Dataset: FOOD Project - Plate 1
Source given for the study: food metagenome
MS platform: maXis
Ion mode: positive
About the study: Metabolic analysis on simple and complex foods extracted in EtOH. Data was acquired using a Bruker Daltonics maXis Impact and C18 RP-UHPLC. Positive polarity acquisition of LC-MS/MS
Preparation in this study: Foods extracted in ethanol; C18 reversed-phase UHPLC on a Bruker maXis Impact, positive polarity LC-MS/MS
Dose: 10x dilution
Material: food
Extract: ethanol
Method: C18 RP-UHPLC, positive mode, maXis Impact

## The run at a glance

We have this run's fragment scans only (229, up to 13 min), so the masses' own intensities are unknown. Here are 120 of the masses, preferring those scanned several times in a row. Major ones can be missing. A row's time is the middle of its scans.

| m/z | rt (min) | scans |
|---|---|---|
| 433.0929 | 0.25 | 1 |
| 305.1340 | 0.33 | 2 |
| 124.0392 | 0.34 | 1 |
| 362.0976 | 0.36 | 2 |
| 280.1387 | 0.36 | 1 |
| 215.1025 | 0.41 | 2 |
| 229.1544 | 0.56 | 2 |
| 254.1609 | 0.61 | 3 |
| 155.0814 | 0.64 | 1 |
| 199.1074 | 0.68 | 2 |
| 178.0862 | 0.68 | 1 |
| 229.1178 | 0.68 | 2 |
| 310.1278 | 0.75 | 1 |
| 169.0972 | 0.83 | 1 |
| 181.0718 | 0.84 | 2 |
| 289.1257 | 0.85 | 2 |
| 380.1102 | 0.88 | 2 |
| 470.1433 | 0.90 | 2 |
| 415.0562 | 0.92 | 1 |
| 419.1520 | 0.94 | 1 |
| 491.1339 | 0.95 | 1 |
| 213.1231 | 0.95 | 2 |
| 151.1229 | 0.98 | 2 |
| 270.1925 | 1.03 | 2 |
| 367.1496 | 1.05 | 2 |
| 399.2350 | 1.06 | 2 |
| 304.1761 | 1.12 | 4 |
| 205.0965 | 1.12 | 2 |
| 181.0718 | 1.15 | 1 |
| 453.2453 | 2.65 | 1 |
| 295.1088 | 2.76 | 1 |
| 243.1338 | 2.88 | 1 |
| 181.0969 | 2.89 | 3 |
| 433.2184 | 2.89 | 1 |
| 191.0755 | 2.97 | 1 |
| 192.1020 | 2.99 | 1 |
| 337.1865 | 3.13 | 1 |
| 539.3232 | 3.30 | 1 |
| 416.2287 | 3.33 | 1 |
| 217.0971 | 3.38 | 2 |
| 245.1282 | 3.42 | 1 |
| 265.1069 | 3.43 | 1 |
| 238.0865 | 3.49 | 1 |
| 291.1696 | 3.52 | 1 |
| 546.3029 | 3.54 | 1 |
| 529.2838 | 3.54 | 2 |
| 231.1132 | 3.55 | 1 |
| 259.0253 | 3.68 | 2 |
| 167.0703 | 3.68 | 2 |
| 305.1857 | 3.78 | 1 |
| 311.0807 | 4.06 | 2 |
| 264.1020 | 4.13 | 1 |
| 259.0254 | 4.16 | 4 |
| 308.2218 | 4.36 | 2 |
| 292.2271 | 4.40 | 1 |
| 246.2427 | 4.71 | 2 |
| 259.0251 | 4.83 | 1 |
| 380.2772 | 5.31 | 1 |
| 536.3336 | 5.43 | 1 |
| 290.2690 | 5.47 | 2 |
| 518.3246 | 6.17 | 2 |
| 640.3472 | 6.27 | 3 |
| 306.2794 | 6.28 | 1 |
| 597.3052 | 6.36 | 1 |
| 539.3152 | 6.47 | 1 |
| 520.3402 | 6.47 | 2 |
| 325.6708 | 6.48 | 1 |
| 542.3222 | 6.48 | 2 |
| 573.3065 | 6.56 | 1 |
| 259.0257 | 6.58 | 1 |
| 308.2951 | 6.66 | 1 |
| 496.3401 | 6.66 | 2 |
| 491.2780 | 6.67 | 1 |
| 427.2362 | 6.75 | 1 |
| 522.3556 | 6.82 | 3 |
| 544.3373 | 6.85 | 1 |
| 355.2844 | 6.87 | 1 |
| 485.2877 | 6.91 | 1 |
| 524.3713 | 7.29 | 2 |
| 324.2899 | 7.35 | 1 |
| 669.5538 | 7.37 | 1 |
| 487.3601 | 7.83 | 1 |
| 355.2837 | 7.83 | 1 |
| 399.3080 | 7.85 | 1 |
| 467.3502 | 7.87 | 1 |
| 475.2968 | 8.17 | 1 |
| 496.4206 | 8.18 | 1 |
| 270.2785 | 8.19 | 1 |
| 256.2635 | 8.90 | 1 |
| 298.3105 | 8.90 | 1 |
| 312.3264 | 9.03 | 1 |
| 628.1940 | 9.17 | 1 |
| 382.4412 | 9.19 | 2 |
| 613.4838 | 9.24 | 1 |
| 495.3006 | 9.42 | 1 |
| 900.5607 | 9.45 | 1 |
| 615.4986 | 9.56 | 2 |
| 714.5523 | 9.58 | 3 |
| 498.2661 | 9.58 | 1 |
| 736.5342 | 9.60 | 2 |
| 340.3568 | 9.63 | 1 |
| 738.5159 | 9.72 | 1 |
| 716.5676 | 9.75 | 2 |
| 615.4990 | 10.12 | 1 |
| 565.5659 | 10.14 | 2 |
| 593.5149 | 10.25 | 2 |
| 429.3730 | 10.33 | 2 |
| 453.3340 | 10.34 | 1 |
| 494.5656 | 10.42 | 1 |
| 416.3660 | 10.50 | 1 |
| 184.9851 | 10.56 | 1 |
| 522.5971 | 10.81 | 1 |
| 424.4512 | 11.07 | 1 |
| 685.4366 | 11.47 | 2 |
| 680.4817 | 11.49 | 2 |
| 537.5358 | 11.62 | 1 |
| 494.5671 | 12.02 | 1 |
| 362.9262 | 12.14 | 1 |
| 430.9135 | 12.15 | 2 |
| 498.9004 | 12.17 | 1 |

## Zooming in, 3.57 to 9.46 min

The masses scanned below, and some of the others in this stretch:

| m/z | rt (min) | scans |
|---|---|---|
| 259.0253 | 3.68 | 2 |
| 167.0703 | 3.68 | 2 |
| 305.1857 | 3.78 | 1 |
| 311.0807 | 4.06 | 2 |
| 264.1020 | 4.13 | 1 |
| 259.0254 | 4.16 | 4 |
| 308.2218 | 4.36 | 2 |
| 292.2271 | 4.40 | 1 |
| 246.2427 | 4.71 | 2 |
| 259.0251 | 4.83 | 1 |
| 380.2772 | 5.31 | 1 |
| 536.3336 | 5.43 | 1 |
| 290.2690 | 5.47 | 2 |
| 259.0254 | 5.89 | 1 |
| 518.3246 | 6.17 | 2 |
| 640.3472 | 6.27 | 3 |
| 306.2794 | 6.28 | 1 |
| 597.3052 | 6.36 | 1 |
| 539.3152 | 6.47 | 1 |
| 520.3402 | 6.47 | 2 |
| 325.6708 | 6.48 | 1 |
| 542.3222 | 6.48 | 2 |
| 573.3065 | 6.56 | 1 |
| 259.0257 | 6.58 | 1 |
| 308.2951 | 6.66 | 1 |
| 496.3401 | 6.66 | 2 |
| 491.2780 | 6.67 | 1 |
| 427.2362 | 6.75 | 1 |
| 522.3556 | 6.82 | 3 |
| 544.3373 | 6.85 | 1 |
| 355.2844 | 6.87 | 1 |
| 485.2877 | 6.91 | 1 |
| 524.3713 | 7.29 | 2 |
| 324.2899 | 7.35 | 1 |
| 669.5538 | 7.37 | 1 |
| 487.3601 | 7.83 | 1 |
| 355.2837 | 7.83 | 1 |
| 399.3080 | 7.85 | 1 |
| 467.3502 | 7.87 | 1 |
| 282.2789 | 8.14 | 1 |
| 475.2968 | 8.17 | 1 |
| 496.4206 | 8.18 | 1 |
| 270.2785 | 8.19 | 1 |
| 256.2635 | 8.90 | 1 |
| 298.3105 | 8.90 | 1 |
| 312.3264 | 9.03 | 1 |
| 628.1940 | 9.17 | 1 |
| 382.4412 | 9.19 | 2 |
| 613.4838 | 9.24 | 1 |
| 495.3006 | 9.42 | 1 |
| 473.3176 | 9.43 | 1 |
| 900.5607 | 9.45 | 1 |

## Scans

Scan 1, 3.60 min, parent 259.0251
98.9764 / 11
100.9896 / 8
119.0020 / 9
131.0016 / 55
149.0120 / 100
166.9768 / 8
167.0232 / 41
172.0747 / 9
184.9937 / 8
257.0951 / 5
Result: Likely metal adduct ion.

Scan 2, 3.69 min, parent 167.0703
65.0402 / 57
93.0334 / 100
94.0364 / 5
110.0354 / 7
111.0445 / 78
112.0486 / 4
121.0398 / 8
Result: C9H10O3, seen as [M+H]+. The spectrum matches 3-Ethoxy-4-hydroxybenzaldehyde, CCOc1cc(C=O)ccc1O (MSI level 2). Belongs to Organic oxygen compounds > Organooxygen compounds.
Peak formulas, by exact mass:
- 111.0445 C6H7O2+ (C3H4O lost)
- 93.0334 C6H5O+ (C3H6O2 lost)

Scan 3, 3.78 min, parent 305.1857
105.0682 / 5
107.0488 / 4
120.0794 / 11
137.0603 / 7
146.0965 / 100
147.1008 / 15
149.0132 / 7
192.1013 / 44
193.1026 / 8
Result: Likely formula C17H24N2O3 ([M+H]+, ion C17H25N2O3+). Likely class: Carboxylic acids and derivatives.
Peak formulas, by exact mass:
- 192.1013 C11H14NO2+
- 146.0965 C10H12N+
- 137.0603 C8H9O2+
- 107.0488 C7H7O+

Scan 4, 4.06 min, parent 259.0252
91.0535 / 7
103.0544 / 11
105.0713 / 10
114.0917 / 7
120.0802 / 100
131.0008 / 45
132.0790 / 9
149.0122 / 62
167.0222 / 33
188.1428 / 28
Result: Likely metal adduct ion. A better scan would help confirm this.

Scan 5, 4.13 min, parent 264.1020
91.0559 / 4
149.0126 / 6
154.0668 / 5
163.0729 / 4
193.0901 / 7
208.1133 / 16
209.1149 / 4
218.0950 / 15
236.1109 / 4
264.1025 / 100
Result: Candidate ion formulas, none certain: C14H15FNO3+ 0.16. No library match.

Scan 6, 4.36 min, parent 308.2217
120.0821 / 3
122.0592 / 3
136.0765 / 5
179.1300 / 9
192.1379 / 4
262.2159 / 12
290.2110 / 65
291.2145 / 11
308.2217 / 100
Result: Likely formula C18H29NO3 ([M+H]+, ion C18H30NO3+).
Peak formulas, by exact mass:
- 308.2217 C18H30NO3+ precursor
- 290.2110 C18H28NO2+ (H2O lost)
- 262.2159 C17H28NO+ (CH2O2 lost)
- 192.1379 C12H18NO+
- 179.1300 C11H17NO+•
- 136.0765 C8H10NO+
- 122.0592 C7H8NO+

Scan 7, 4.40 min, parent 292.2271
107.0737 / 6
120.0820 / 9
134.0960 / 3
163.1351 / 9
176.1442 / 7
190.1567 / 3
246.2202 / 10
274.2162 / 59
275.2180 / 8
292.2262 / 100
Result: Likely formula C18H29NO2 ([M+H]+, ion C18H30NO2+).
Peak formulas, by exact mass:
- 292.2262 C18H30NO2+ precursor
- 274.2162 C18H28NO+ (H2O lost)
- 176.1442 C12H18N+
- 163.1351 C11H17N+•
- 134.0960 C9H12N+
- 107.0737 C7H9N+•

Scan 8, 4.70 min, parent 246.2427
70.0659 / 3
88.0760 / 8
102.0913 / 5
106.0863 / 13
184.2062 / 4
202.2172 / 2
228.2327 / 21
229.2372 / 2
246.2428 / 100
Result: The ion is C14H32NO2+.
Peak formulas, by exact mass:
- 246.2428 C14H32NO2+ precursor
- 228.2327 C14H30NO+ (H2O lost)
- 202.2172 C12H28NO+ (C2H4O lost)
- 184.2062 C12H26N+ (C2H6O2 lost)

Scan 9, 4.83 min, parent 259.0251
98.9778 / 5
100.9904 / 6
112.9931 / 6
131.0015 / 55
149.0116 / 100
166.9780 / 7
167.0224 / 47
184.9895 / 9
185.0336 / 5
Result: Likely metal adduct ion.

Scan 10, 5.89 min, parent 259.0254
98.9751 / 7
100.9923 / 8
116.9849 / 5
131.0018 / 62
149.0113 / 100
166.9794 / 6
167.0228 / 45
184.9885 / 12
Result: Likely metal adduct ion.

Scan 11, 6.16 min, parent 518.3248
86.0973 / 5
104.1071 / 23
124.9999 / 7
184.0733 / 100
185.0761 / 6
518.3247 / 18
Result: [M+H]+ of LPC 18:3, C26H48NO7P (rule-based lipid annotation).
Peak formulas, by exact mass:
- 518.3247 C26H49NO7P+ precursor
- 184.0733 C5H15NO4P+
- 124.9999 C2H6O4P+
- 104.1071 C5H14NO+
- 86.0973 C5H12N+

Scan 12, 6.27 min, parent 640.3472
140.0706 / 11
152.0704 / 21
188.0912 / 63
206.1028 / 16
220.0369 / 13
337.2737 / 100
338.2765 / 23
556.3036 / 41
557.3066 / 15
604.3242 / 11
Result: Likely formula C29H54NO12P ([M+H]+, ion C29H55NO12P+). Likely class: Glycerophospholipids.
Peak formulas, by exact mass:
- 604.3242 C29H51NO10P+ (2 H2O lost)
- 556.3036 C28H47NO8P+
- 337.2737 C21H37O3+
- 220.0369 C7H11NO5P+
- 206.1028 C8H16NO5+
- 188.0912 C8H14NO4+
- 152.0704 C8H10NO2+
- 140.0706 C7H10NO2+
Possible structures for C29H54NO12P [M+H]+ (probability):
- CCCCCC=CCC=CCCCCCCCC(=O)OCC(O)COP(=O)(O)OCCNCC1(O)OCC(O)C(O)C1O (44%)
- CCCCCC=CCC=CCCCCCCCC(=O)OC(CO)COP(=O)(O)OCCNCC1(O)OCC(O)C(O)C1O (27%)
- Hexosyl LPE 18:2, CCCCCC=CCC=CCCCCCCCC(=O)OC(CO)COP(=O)(O)OCCNC1OC(CO)C(O)C(O)C1O (6%)
- not listed (23%)

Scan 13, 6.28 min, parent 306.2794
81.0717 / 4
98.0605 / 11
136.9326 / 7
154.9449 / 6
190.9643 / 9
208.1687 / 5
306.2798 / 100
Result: A weak lead: FA 16:2 amide of pyrrolidine, C20H35NO, [M+H]+.

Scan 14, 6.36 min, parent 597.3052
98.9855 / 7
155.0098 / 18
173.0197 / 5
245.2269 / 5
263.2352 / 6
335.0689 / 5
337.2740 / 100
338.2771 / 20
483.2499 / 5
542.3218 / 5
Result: A weak lead: LPI 18:2, C27H49O12P, [M+H]+.
Peak formulas, by exact mass:
- 483.2499 C25H40O7P+
- 337.2740 C21H37O3+
- 245.2269 C18H29+
- 155.0098 C3H8O5P+

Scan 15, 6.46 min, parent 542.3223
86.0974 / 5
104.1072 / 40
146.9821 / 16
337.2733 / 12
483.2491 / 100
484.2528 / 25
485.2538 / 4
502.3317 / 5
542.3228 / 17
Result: Likely formula C26H50NO7P ([M+Na]+, ion C26H50NNaO7P+). Likely class: Glycerophospholipids.
Peak formulas, by exact mass:
- 502.3317 C26H49NO6P+ (HNaO lost)
- 483.2491 C23H41NaO7P+ (C3H9N lost)
- 146.9821 C2H5NaO4P+
- 104.1072 C5H14NO+
- 86.0974 C5H12N+

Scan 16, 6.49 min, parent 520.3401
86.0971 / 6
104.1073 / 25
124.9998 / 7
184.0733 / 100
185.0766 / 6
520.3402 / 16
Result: Comes out with scan 15, and together they fit one molecule, C26H50NO7P, as [M+Na]+ there and [M+H]+ here. Level 3: LPC 18:2 | C26H50NO7P | [M+H]+.
Peak formulas, by exact mass:
- 520.3402 C26H51NO7P+ precursor
- 184.0733 C5H15NO4P+
- 124.9998 C2H6O4P+
- 104.1073 C5H14NO+
- 86.0971 C5H12N+

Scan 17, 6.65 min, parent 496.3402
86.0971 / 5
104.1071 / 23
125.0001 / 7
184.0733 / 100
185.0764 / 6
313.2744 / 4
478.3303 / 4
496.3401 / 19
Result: [M+H]+ of LPC 16:0, C24H50NO7P (rule-based lipid annotation).
Peak formulas, by exact mass:
- 496.3401 C24H51NO7P+ precursor
- 478.3303 C24H49NO6P+ (H2O lost)
- 313.2744 C19H37O3+
- 184.0733 C5H15NO4P+
- 125.0001 C2H6O4P+
- 104.1071 C5H14NO+
- 86.0971 C5H12N+

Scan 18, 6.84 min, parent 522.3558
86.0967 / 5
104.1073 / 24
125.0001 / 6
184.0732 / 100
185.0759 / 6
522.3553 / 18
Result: Fragments are those of a lysophosphatidylcholine. Mass fits LPC 18:1, C26H52NO7P, as [M+H]+.
Peak formulas, by exact mass:
- 522.3553 C26H53NO7P+ precursor
- 184.0732 C5H15NO4P+
- 125.0001 C2H6O4P+
- 104.1073 C5H14NO+
- 86.0967 C5H12N+

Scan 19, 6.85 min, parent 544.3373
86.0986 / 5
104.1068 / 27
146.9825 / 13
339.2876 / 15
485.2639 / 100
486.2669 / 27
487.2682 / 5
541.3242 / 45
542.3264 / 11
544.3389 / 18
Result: Elutes with scan 18, and together they fit one molecule, C26H52NO7P, as [M+H]+ there and [M+Na]+ here. The ion is then C26H52NNaO7P+.
Peak formulas, by exact mass:
- 544.3389 C26H52NNaO7P+ precursor
- 485.2639 C23H43NaO7P+ (C3H9N lost)
- 339.2876 C19H40NaO3+
- 146.9825 C2H5NaO4P+
- 104.1068 C5H14NO+

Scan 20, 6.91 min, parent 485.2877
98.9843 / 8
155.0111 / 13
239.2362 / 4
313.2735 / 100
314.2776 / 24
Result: C22H45O9P, seen as [M+H]+: LPG 16:0.
Peak formulas, by exact mass:
- 313.2735 C19H37O3+
- 239.2362 C16H31O+
- 155.0111 C3H8O5P+

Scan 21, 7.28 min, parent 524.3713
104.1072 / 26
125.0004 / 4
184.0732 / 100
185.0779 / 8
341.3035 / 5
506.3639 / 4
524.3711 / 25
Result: [M+H]+ of LPC 18:0, C26H54NO7P (rule-based lipid annotation). The spectrum gives chain length, not branching or attachment site.
Peak formulas, by exact mass:
- 524.3711 C26H55NO7P+ precursor
- 184.0732 C5H15NO4P+
- 125.0004 C2H6O4P+
- 104.1072 C5H14NO+

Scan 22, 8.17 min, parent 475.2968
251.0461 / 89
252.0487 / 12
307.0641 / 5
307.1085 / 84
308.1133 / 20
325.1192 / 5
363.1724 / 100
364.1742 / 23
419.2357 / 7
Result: Likely formula C28H43O4P ([M+H]+, ion C28H44O4P+). Likely class: Organic phosphoric acids and derivatives.
Peak formulas, by exact mass:
- 419.2357 C24H36O4P+ (C4H8 lost)
- 363.1724 C20H28O4P+
- 307.1085 C16H20O4P+
- 251.0461 C12H12O4P+

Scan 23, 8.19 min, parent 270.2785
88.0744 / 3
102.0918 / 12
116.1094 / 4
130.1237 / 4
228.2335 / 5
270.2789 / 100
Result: Likely formula C17H35NO ([M+H]+, ion C17H36NO+). Likely class: Fatty Acyls.
Peak formulas, by exact mass:
- 270.2789 C17H36NO+ precursor
- 228.2335 C14H30NO+ (C3H6 lost)
- 130.1237 C7H16NO+
- 102.0918 C5H12NO+
Possible structures for C17H35NO [M+H]+ (probability):
- N-propyltetradecanamide, CCCCCCCCCCCCCC(=O)NCCC (7%)
- N,N-dimethylpentadecanamide, CCCCCCCCCCCCCCC(=O)N(C)C (4%)
- not listed (89%)

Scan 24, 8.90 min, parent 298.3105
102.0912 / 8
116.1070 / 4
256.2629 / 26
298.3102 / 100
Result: Likely formula C19H39NO ([M+H]+, ion C19H40NO+).
Peak formulas, by exact mass:
- 298.3102 C19H40NO+ precursor
- 256.2629 C16H34NO+ (C3H6 lost)
- 116.1070 C6H14NO+
- 102.0912 C5H12NO+

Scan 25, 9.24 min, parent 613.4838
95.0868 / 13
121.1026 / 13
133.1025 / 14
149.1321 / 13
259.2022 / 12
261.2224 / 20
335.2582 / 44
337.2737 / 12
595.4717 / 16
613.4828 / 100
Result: Likely formula C39H64O5 ([M+H]+, ion C39H65O5+).
Peak formulas, by exact mass:
- 613.4828 C39H65O5+ precursor
- 595.4717 C39H63O4+ (H2O lost)
- 337.2737 C21H37O3+
- 335.2582 C21H35O3+
- 261.2224 C18H29O+
- 149.1321 C11H17+

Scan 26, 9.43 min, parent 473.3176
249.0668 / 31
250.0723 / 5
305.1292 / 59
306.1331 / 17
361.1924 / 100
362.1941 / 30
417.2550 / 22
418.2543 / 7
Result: Likely formula C29H45O3P ([M+H]+, ion C29H46O3P+). Likely class: Benzene and substituted derivatives.
Peak formulas, by exact mass:
- 417.2550 C25H38O3P+ (C4H8 lost)
- 361.1924 C21H30O3P+
- 305.1292 C17H22O3P+
- 249.0668 C13H14O3P+
Possible structures for C29H45O3P [M+H]+ (probability):
- CC(C)(C)c1ccc(OP(C)(=O)Oc2ccc(C(C)(C)C)cc2C(C)(C)C)c(C(C)(C)C)c1 (25%)
- bis(2,4-ditert-butylphenyl) methyl phosphite, COP(Oc1ccc(C(C)(C)C)cc1C(C)(C)C)Oc1ccc(C(C)(C)C)cc1C(C)(C)C (14%)
- Cc1cc(C(C)(C)C)c(OP(O)Oc2ccc(C(C)(C)C)cc2C(C)(C)C)c(C(C)(C)C)c1 (11%)
- not listed (50%)

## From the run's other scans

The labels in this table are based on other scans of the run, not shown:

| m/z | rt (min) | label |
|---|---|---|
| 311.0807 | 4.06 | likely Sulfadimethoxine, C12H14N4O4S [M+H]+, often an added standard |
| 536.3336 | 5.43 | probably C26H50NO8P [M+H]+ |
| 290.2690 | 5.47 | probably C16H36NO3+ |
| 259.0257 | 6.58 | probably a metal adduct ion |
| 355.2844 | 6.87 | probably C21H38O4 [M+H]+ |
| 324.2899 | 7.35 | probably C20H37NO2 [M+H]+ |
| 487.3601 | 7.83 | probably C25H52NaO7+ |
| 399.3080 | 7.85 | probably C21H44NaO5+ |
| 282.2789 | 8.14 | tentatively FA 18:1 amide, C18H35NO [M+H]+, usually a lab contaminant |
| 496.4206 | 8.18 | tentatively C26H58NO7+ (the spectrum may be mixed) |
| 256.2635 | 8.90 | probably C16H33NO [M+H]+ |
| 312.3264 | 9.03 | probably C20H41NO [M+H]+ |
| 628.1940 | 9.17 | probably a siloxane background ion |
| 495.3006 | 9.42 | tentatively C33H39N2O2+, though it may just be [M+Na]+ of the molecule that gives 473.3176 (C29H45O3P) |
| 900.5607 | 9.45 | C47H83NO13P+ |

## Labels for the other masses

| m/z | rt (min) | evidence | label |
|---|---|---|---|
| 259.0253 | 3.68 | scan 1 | probably a metal adduct ion |
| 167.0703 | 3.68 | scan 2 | putatively 3-Ethoxy-4-hydroxybenzaldehyde, C9H10O3 [M+H]+ |
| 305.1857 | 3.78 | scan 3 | probably C17H24N2O3 [M+H]+ |
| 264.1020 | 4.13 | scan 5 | unassigned |
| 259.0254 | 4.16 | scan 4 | probably a metal adduct ion |
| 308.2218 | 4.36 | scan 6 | probably C18H29NO3 [M+H]+ |
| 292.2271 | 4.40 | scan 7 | probably C18H29NO2 [M+H]+ |
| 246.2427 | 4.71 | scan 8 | C14H32NO2+ |
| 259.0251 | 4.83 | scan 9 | probably a metal adduct ion |
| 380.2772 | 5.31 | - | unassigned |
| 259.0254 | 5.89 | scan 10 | probably a metal adduct ion |
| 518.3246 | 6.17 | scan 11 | LPC 18:3, C26H48NO7P [M+H]+ |
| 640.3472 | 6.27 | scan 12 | probably C29H54NO12P [M+H]+ |
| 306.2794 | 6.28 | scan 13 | tentatively FA 16:2 amide of pyrrolidine, C20H35NO [M+H]+ |
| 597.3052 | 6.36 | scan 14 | tentatively LPI 18:2, C27H49O12P [M+H]+ |
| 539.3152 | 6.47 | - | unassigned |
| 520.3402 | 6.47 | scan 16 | LPC 18:2, C26H50NO7P [M+H]+ |
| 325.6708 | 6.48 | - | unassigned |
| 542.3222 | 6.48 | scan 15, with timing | probably [M+Na]+ of the molecule that gives 520.3402 (LPC 18:2) |
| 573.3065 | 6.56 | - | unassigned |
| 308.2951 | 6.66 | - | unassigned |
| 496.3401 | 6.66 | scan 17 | LPC 16:0, C24H50NO7P [M+H]+ |
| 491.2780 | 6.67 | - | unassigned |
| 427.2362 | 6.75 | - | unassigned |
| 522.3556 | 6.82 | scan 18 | LPC 18:1, C26H52NO7P [M+H]+ |
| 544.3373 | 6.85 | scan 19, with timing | probably [M+Na]+ of the molecule that gives 522.3556 (LPC 18:1) |
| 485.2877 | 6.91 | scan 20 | putatively LPG 16:0, C22H45O9P [M+H]+ |
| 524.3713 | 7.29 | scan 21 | LPC 18:0, C26H54NO7P [M+H]+ |
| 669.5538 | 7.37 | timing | probably [2M+Na]+ of the molecule that gives 324.2899 (C20H37NO2) |
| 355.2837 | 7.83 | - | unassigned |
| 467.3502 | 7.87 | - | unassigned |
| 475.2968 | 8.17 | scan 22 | probably C28H43O4P [M+H]+ |
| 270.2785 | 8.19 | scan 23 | probably C17H35NO [M+H]+ |
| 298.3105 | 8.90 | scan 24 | probably C19H39NO [M+H]+ |
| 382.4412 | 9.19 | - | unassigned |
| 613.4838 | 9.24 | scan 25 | probably C39H64O5 [M+H]+ |
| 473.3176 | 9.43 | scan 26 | probably C29H45O3P [M+H]+ |

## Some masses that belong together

- At 6.47 min, 2 masses probably come from one molecule, LPC 18:2 (C26H50NO7P): 520.3402 [M+H]+ and 542.3222 [M+Na]+.
- At 6.82 min, 2 masses probably come from one molecule, LPC 18:1 (C26H52NO7P): 522.3556 [M+H]+ and 544.3373 [M+Na]+.
- At 7.35 min, 2 masses probably come from one molecule, C20H37NO2: 324.2899 [M+H]+ and 669.5538 [2M+Na]+.